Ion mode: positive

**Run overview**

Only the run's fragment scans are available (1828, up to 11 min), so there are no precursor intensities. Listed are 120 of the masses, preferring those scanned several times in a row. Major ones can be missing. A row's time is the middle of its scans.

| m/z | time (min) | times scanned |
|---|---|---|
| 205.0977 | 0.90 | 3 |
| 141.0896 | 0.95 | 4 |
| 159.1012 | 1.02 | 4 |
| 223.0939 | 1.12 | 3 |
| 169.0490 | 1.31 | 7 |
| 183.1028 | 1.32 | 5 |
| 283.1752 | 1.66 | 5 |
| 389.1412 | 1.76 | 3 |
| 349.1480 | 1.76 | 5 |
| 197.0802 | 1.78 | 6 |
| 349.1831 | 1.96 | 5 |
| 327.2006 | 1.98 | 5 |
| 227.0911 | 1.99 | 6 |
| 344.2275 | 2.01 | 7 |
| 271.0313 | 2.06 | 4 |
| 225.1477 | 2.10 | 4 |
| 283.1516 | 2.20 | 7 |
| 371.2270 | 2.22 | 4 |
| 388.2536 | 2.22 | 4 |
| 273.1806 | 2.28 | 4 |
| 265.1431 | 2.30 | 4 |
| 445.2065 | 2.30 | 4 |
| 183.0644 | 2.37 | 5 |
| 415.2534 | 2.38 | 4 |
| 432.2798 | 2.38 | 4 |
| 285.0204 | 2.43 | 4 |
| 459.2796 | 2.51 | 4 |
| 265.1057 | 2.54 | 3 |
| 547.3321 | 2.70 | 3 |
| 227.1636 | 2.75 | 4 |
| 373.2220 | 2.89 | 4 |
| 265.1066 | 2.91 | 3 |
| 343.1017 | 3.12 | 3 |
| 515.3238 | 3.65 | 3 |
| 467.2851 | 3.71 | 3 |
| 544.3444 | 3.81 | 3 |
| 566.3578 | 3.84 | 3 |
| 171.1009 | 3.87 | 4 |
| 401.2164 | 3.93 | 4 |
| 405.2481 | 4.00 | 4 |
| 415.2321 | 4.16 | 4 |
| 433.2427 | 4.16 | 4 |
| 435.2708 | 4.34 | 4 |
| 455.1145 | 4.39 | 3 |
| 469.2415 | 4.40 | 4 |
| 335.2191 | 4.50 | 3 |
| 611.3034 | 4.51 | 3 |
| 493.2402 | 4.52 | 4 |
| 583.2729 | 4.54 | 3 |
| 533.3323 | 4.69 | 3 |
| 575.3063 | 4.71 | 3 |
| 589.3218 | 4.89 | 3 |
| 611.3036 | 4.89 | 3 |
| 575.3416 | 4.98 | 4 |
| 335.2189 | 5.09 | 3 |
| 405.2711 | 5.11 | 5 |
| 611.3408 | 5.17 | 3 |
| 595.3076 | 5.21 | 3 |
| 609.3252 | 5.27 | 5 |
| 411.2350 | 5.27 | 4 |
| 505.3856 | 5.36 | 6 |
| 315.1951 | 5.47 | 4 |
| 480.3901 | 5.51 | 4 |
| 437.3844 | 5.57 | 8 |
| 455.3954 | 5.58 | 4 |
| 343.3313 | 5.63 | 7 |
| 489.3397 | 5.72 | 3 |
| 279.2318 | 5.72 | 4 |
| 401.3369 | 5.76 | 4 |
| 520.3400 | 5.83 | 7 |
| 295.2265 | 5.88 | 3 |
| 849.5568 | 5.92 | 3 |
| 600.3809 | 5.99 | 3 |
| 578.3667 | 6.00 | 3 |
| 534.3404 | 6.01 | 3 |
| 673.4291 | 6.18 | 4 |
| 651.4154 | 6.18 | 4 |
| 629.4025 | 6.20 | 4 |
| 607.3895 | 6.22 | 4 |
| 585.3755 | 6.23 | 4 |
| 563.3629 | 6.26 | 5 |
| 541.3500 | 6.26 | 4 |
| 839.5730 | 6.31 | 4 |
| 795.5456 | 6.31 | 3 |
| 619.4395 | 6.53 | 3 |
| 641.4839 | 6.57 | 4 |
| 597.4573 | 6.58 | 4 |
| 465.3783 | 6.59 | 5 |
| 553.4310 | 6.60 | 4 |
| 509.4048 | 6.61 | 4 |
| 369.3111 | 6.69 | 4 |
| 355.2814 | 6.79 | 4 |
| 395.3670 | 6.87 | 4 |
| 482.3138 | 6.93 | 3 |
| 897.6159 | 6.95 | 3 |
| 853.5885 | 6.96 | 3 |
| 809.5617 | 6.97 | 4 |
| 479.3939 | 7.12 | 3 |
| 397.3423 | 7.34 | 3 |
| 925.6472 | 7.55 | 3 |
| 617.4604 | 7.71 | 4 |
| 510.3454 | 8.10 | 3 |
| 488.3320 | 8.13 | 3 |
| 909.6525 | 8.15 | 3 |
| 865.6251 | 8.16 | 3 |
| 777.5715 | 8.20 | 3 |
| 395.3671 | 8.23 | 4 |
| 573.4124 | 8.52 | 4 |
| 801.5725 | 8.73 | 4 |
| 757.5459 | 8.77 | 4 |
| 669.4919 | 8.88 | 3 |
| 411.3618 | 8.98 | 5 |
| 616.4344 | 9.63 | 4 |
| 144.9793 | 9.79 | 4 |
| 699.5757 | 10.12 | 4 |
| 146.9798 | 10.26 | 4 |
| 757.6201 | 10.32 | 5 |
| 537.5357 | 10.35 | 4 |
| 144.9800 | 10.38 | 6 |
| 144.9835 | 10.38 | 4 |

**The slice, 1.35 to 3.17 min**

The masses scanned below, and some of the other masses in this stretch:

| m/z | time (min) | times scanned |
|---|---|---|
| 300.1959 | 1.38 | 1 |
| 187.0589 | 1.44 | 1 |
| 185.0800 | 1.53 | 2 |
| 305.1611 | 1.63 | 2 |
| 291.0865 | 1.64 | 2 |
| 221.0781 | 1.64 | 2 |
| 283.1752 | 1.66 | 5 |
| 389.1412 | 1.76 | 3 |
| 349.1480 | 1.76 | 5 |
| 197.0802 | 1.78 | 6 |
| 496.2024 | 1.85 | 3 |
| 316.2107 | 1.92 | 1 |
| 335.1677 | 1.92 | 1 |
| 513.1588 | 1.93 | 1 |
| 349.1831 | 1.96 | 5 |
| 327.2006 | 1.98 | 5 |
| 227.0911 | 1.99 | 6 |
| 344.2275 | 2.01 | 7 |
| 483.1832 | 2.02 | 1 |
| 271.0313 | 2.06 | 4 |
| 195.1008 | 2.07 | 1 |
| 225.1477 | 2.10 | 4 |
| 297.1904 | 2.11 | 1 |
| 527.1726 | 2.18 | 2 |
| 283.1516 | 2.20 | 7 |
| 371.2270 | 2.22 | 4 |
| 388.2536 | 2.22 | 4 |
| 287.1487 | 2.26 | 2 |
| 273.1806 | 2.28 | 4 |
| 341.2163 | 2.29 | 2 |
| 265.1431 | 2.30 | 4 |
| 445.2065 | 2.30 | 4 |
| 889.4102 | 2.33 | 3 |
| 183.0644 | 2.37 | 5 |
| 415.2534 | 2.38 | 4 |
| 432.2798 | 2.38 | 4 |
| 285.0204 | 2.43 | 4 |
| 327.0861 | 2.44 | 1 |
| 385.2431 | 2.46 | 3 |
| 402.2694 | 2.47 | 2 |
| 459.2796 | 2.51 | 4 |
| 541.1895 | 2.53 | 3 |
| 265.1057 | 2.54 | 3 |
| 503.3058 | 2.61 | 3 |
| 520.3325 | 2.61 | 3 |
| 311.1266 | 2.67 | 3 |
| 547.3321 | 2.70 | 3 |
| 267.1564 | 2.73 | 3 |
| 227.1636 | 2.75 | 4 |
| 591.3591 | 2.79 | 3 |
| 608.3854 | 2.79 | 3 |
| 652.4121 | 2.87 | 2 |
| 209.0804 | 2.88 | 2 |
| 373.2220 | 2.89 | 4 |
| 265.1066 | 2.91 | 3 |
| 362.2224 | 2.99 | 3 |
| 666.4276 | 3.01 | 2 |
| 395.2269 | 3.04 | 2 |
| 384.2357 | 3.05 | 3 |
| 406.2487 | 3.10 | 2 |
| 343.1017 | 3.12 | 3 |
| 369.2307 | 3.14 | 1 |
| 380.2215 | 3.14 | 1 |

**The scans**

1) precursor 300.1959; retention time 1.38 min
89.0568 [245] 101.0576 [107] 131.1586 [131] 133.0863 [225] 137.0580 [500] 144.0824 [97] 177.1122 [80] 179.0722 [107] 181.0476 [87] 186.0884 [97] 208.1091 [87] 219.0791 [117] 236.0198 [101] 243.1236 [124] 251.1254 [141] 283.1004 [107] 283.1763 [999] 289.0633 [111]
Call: Tentative composition C19H26NO2+. Much of the strong signal is not assigned to this ion.

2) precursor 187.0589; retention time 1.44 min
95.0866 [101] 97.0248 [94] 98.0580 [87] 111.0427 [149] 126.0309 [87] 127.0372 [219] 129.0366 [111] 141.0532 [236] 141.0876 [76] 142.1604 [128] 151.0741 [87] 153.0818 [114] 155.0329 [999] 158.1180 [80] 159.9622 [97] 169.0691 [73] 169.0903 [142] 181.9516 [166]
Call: Mass differences fit CH2O2 to 141.0532, C2H4O2 to 127.0372. Low-mass fragments fit 155.0329 C7H7O4+. No formula scored well. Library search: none.

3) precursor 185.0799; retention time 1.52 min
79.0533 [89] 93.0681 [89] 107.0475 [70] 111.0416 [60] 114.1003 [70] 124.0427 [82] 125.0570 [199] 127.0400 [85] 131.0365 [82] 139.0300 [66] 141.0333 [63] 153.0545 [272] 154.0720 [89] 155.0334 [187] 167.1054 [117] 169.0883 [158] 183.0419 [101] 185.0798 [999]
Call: The ion is C9H13O4+. A better scan would help confirm this.

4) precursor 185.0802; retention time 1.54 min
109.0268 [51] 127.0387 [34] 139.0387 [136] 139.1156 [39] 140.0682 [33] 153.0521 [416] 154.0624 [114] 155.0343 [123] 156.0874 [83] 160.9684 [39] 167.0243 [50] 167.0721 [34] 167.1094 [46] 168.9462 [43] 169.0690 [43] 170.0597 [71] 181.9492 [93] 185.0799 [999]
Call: Tentative composition C9H13O4+.

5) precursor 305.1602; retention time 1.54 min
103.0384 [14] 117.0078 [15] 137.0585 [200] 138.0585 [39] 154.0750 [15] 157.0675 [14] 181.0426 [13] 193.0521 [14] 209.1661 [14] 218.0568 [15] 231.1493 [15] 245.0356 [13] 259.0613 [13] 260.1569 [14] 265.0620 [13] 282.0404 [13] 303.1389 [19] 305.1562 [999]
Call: Low-mass fragments fit 103.0384 C4H7O3+. No formula scored well. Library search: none.

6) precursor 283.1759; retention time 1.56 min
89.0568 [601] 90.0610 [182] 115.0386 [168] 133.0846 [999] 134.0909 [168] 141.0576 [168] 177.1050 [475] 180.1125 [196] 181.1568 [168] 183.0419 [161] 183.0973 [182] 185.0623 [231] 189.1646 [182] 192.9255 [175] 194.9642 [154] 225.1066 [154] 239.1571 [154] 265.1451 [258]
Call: The ion is C12H27O7+. A better scan would help confirm this.

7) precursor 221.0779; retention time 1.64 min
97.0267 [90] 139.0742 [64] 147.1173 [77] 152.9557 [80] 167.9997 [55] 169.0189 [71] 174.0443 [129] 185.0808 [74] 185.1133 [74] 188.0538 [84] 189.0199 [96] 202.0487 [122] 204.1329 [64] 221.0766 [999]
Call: Tentative composition C10H14NaO4+. A better scan would help confirm this.

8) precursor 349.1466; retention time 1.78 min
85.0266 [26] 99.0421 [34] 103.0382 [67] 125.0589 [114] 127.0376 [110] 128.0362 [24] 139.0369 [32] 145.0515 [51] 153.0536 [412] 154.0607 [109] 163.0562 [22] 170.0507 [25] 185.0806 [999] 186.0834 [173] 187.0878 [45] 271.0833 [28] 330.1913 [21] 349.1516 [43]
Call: Low-mass fragments fit 153.0536 C8H9O3+, 125.0589 C7H9O2+, 103.0382 C4H7O3+. No formula scored well. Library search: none.

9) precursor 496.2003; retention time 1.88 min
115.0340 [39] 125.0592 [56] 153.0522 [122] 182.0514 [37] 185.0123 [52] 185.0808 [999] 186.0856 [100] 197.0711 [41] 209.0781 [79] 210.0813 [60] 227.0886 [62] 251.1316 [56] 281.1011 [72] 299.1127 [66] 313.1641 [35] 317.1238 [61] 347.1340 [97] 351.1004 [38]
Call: The ion is C20H34NO13+. A better scan would help confirm this.

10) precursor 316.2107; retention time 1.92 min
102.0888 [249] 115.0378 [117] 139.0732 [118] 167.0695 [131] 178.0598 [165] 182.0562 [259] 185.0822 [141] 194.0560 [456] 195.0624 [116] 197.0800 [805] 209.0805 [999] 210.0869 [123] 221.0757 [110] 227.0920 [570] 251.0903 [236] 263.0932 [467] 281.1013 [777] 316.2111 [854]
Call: Tentative composition C16H30NO5+. A better scan would help confirm this. Much of the strong signal is not assigned to this ion.

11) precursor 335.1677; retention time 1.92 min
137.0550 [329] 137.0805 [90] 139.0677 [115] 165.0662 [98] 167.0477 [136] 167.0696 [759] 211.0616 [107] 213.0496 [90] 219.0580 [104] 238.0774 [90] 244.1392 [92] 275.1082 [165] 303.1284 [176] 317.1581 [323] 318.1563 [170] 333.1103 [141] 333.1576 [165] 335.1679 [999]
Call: Low-mass fragments fit 167.0696 C9H11O3+. No formula scored well. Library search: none.

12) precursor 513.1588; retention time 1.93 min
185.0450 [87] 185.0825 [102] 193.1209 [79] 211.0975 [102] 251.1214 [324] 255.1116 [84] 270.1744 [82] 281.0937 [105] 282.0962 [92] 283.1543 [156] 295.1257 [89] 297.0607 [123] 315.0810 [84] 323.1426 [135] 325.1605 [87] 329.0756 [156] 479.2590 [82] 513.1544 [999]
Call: The ion is C21H30NaO13+. A better scan would help confirm this.

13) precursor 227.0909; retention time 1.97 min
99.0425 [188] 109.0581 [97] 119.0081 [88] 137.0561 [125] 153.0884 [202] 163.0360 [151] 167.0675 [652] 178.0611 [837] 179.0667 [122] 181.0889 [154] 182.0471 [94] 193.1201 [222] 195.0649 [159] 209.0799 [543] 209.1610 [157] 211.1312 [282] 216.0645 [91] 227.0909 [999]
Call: The ion is C11H15O5+.

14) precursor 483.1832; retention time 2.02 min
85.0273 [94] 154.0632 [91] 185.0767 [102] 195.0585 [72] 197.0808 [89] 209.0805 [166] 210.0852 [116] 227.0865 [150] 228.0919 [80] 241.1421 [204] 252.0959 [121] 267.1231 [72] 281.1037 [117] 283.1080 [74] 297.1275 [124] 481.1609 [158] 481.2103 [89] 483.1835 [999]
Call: Low-mass fragments fit 85.0273 C4H5O2+. No formula scored well. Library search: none.

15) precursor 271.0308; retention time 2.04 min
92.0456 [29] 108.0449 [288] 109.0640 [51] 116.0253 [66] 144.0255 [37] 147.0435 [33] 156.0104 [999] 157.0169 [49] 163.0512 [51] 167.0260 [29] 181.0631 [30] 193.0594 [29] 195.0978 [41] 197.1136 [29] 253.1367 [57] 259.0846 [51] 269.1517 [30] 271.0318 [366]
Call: Likely sulfamethizole, Cc1nnc(NS(=O)(=O)c2ccc(N)cc2)s1 (C9H10N4O2S2, [M+H]+). (p = 0.88). Class: Benzene and substituted derivatives.
Peak assignments:
271.0318 C9H11N4O2S2+ (precursor)
157.0169 C4H5N4OS+ loss of C5H6OS
156.0104 C6H6NO2S+ (*S(=O)(=O)c1ccc(N)cc1)
109.0640 C7H9O+ loss of C2H2N4OS2
Ranked candidates for C9H10N4O2S2 [M+H]+:
sulfamethizole, Cc1nnc(NS(=O)(=O)c2ccc(N)cc2)s1: 0.88
other: 0.12

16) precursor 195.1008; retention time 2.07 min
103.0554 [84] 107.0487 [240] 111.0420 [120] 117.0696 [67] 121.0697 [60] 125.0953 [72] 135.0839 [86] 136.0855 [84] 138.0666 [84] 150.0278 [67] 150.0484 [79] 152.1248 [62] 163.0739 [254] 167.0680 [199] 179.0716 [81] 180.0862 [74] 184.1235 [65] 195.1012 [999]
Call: Tentative composition C11H15O3+.

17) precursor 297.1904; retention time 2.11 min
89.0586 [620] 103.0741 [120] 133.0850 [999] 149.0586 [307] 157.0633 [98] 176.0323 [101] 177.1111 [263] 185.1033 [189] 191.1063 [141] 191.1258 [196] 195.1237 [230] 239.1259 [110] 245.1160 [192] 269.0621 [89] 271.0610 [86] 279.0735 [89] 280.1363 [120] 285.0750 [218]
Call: C13H29O7+; most likely C13H28O7 as [M+H]+. No structure assigned. (p = 0.72).
Peak assignments:
191.1258 C9H19O4+ loss of C4H10O3
149.0586 C9H9O2+
103.0741 C5H11O2+ loss of C8H18O5
89.0586 C4H9O2+

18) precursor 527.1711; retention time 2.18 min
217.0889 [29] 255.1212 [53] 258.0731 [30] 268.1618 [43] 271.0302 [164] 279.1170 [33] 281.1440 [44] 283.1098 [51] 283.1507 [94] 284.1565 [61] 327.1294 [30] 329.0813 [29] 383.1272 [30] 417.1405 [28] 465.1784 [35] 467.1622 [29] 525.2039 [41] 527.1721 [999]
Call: Tentative composition C22H32NaO13+. A better scan would help confirm this.

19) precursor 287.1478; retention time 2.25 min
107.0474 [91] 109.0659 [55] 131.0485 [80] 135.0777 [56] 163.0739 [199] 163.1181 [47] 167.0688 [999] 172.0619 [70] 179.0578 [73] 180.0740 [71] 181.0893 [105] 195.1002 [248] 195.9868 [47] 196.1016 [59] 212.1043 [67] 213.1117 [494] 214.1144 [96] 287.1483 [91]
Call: Tentative composition C14H23O6+. A better scan would help confirm this. (p = 0.81).
Peak assignments:
287.1483 C14H23O6+ (precursor)
195.1002 C11H15O3+ loss of C3H8O3
167.0688 C9H11O3+ loss of C5H12O3
131.0485 C9H7O+
107.0474 C7H7O+ loss of C7H16O5

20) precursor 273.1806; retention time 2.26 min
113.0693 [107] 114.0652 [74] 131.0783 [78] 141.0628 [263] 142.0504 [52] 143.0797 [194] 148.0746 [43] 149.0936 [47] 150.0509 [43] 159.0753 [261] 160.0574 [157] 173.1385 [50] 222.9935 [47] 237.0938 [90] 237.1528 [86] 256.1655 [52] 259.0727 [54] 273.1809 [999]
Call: Low-mass fragments fit 159.0753 C6H11N2O3+. No formula scored well. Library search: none.

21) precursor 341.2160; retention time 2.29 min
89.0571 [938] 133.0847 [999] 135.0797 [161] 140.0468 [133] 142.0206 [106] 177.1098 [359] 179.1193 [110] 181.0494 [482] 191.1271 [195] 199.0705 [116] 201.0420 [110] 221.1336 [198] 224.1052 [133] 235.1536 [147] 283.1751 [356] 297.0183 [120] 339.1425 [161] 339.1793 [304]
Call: Tentative composition C15H33O8+. A better scan would help confirm this.

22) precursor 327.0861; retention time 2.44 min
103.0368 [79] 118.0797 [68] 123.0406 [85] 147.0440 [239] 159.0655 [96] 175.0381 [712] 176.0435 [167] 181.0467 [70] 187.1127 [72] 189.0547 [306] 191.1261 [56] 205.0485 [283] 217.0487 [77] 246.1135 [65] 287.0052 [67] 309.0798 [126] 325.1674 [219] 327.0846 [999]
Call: The ion is C18H15O6+.

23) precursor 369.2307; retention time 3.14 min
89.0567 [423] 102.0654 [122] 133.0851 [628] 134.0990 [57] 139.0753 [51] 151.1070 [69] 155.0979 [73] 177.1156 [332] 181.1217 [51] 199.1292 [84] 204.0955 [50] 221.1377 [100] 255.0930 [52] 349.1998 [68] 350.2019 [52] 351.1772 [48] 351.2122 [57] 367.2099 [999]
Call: Low-mass fragments fit 151.1070 C5H15N2O3+, 102.0654 C3H8N3O+. No formula scored well. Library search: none.

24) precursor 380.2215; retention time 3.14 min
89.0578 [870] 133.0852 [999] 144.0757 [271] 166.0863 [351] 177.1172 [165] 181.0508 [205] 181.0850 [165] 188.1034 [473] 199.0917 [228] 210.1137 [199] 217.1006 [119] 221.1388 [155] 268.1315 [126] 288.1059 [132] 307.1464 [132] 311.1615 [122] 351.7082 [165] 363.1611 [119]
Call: Tentative composition C24H30NO3+. A better scan would help confirm this.

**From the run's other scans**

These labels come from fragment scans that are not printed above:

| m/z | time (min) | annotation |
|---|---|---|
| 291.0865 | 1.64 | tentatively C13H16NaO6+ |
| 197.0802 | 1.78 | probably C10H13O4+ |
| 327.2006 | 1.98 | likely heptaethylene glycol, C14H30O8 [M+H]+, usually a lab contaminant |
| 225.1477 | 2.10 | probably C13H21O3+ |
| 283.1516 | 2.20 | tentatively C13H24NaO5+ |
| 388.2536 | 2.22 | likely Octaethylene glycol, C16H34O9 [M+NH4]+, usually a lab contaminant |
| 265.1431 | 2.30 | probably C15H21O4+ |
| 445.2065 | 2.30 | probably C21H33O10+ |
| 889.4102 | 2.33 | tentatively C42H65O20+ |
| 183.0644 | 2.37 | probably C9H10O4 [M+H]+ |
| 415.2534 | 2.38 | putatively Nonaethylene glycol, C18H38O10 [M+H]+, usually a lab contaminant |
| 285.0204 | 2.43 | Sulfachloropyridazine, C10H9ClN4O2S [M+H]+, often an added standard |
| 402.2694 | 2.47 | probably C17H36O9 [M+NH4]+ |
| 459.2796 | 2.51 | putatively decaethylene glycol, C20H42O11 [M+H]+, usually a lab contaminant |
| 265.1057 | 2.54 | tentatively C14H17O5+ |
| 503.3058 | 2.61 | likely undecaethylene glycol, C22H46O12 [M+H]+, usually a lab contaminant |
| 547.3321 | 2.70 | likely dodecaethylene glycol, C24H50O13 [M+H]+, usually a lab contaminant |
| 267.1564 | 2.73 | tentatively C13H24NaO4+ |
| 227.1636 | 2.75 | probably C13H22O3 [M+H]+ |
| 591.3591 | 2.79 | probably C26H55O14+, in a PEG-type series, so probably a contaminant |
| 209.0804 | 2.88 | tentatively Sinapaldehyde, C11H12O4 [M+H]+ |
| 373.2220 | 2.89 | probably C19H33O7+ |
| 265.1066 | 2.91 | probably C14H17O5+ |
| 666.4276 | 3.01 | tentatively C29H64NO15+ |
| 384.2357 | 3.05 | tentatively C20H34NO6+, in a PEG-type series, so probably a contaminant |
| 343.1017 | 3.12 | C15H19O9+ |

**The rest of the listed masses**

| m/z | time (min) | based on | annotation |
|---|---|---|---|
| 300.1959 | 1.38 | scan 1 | tentatively C19H26NO2+ (the spectrum may be mixed) |
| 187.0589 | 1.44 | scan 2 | unknown |
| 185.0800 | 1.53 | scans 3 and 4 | probably C9H13O4+ |
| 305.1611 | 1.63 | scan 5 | unknown |
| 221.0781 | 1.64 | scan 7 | tentatively C10H14NaO4+ |
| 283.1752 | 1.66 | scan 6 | probably C12H27O7+, in a PEG-type series, so probably a contaminant |
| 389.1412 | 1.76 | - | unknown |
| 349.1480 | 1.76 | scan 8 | unknown |
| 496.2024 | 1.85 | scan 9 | probably C20H34NO13+ |
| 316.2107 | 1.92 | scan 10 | tentatively C16H30NO5+ (the spectrum may be mixed) |
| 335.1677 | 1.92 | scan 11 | unknown |
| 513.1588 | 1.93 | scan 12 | probably C21H30NaO13+ |
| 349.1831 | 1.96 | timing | probably [M+Na]+ of the molecule that gives 327.2006 (likely heptaethylene glycol), usually a lab contaminant |
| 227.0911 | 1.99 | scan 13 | probably C11H15O5+ |
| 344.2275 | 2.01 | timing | probably [M+NH4]+ of the molecule that gives 327.2006 (likely heptaethylene glycol), usually a lab contaminant |
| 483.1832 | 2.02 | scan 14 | unknown |
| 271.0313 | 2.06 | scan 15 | likely sulfamethizole, C9H10N4O2S2 [M+H]+, often an added standard |
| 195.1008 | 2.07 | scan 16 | tentatively C11H15O3+ |
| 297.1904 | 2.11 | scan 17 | probably C13H28O7 [M+H]+ |
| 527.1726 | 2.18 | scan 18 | tentatively C22H32NaO13+ |
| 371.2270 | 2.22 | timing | probably [M+H]+ of the molecule that gives 388.2536 (likely Octaethylene glycol), usually a lab contaminant |
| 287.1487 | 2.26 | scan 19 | tentatively C14H23O6+ |
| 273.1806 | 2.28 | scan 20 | unknown |
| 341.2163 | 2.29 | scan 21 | tentatively C15H33O8+ |
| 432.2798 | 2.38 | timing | probably [M+NH4]+ of the molecule that gives 415.2534 (putatively Nonaethylene glycol), usually a lab contaminant |
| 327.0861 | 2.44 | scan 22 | probably C18H15O6+ |
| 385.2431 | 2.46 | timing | probably [M+H]+ of the molecule that gives 402.2694 (C17H36O9) |
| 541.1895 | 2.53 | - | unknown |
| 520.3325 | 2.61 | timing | probably [M+NH4]+ of the molecule that gives 503.3058 (likely undecaethylene glycol), usually a lab contaminant |
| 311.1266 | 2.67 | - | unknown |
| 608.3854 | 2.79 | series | likely an ethoxylated polymer, one of a series 44.026 Da apart in neutral mass |
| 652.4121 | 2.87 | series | likely an ethoxylated polymer, one of a series 44.026 Da apart in neutral mass |
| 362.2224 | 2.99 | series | likely an ethoxylated polymer, one of a series 44.026 Da apart in neutral mass |
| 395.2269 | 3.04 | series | likely an ethoxylated polymer, one of a series 44.026 Da apart in neutral mass |
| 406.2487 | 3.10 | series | likely an ethoxylated polymer, one of a series 44.026 Da apart in neutral mass |
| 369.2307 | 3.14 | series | likely an ethoxylated polymer, one of a series 44.026 Da apart in neutral mass |
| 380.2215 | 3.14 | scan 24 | tentatively C24H30NO3+ |

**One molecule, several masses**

- At 1.98 min, 3 masses probably come from one molecule, likely heptaethylene glycol (C14H30O8), usually a lab contaminant: 327.2006 [M+H]+, 349.1831 [M+Na]+ and 344.2275 [M+NH4]+.
- At 2.22 min, 2 masses probably come from one molecule, likely Octaethylene glycol (C16H34O9), usually a lab contaminant: 388.2536 [M+NH4]+ and 371.2270 [M+H]+.
- At 2.38 min, 2 masses probably come from one molecule, putatively Nonaethylene glycol (C18H38O10), usually a lab contaminant: 415.2534 [M+H]+ and 432.2798 [M+NH4]+.
- At 2.47 min, 2 masses probably come from one molecule, C17H36O9: 402.2694 [M+NH4]+ and 385.2431 [M+H]+.
- At 2.61 min, 2 masses probably come from one molecule, likely undecaethylene glycol (C22H46O12), usually a lab contaminant: 503.3058 [M+H]+ and 520.3325 [M+NH4]+.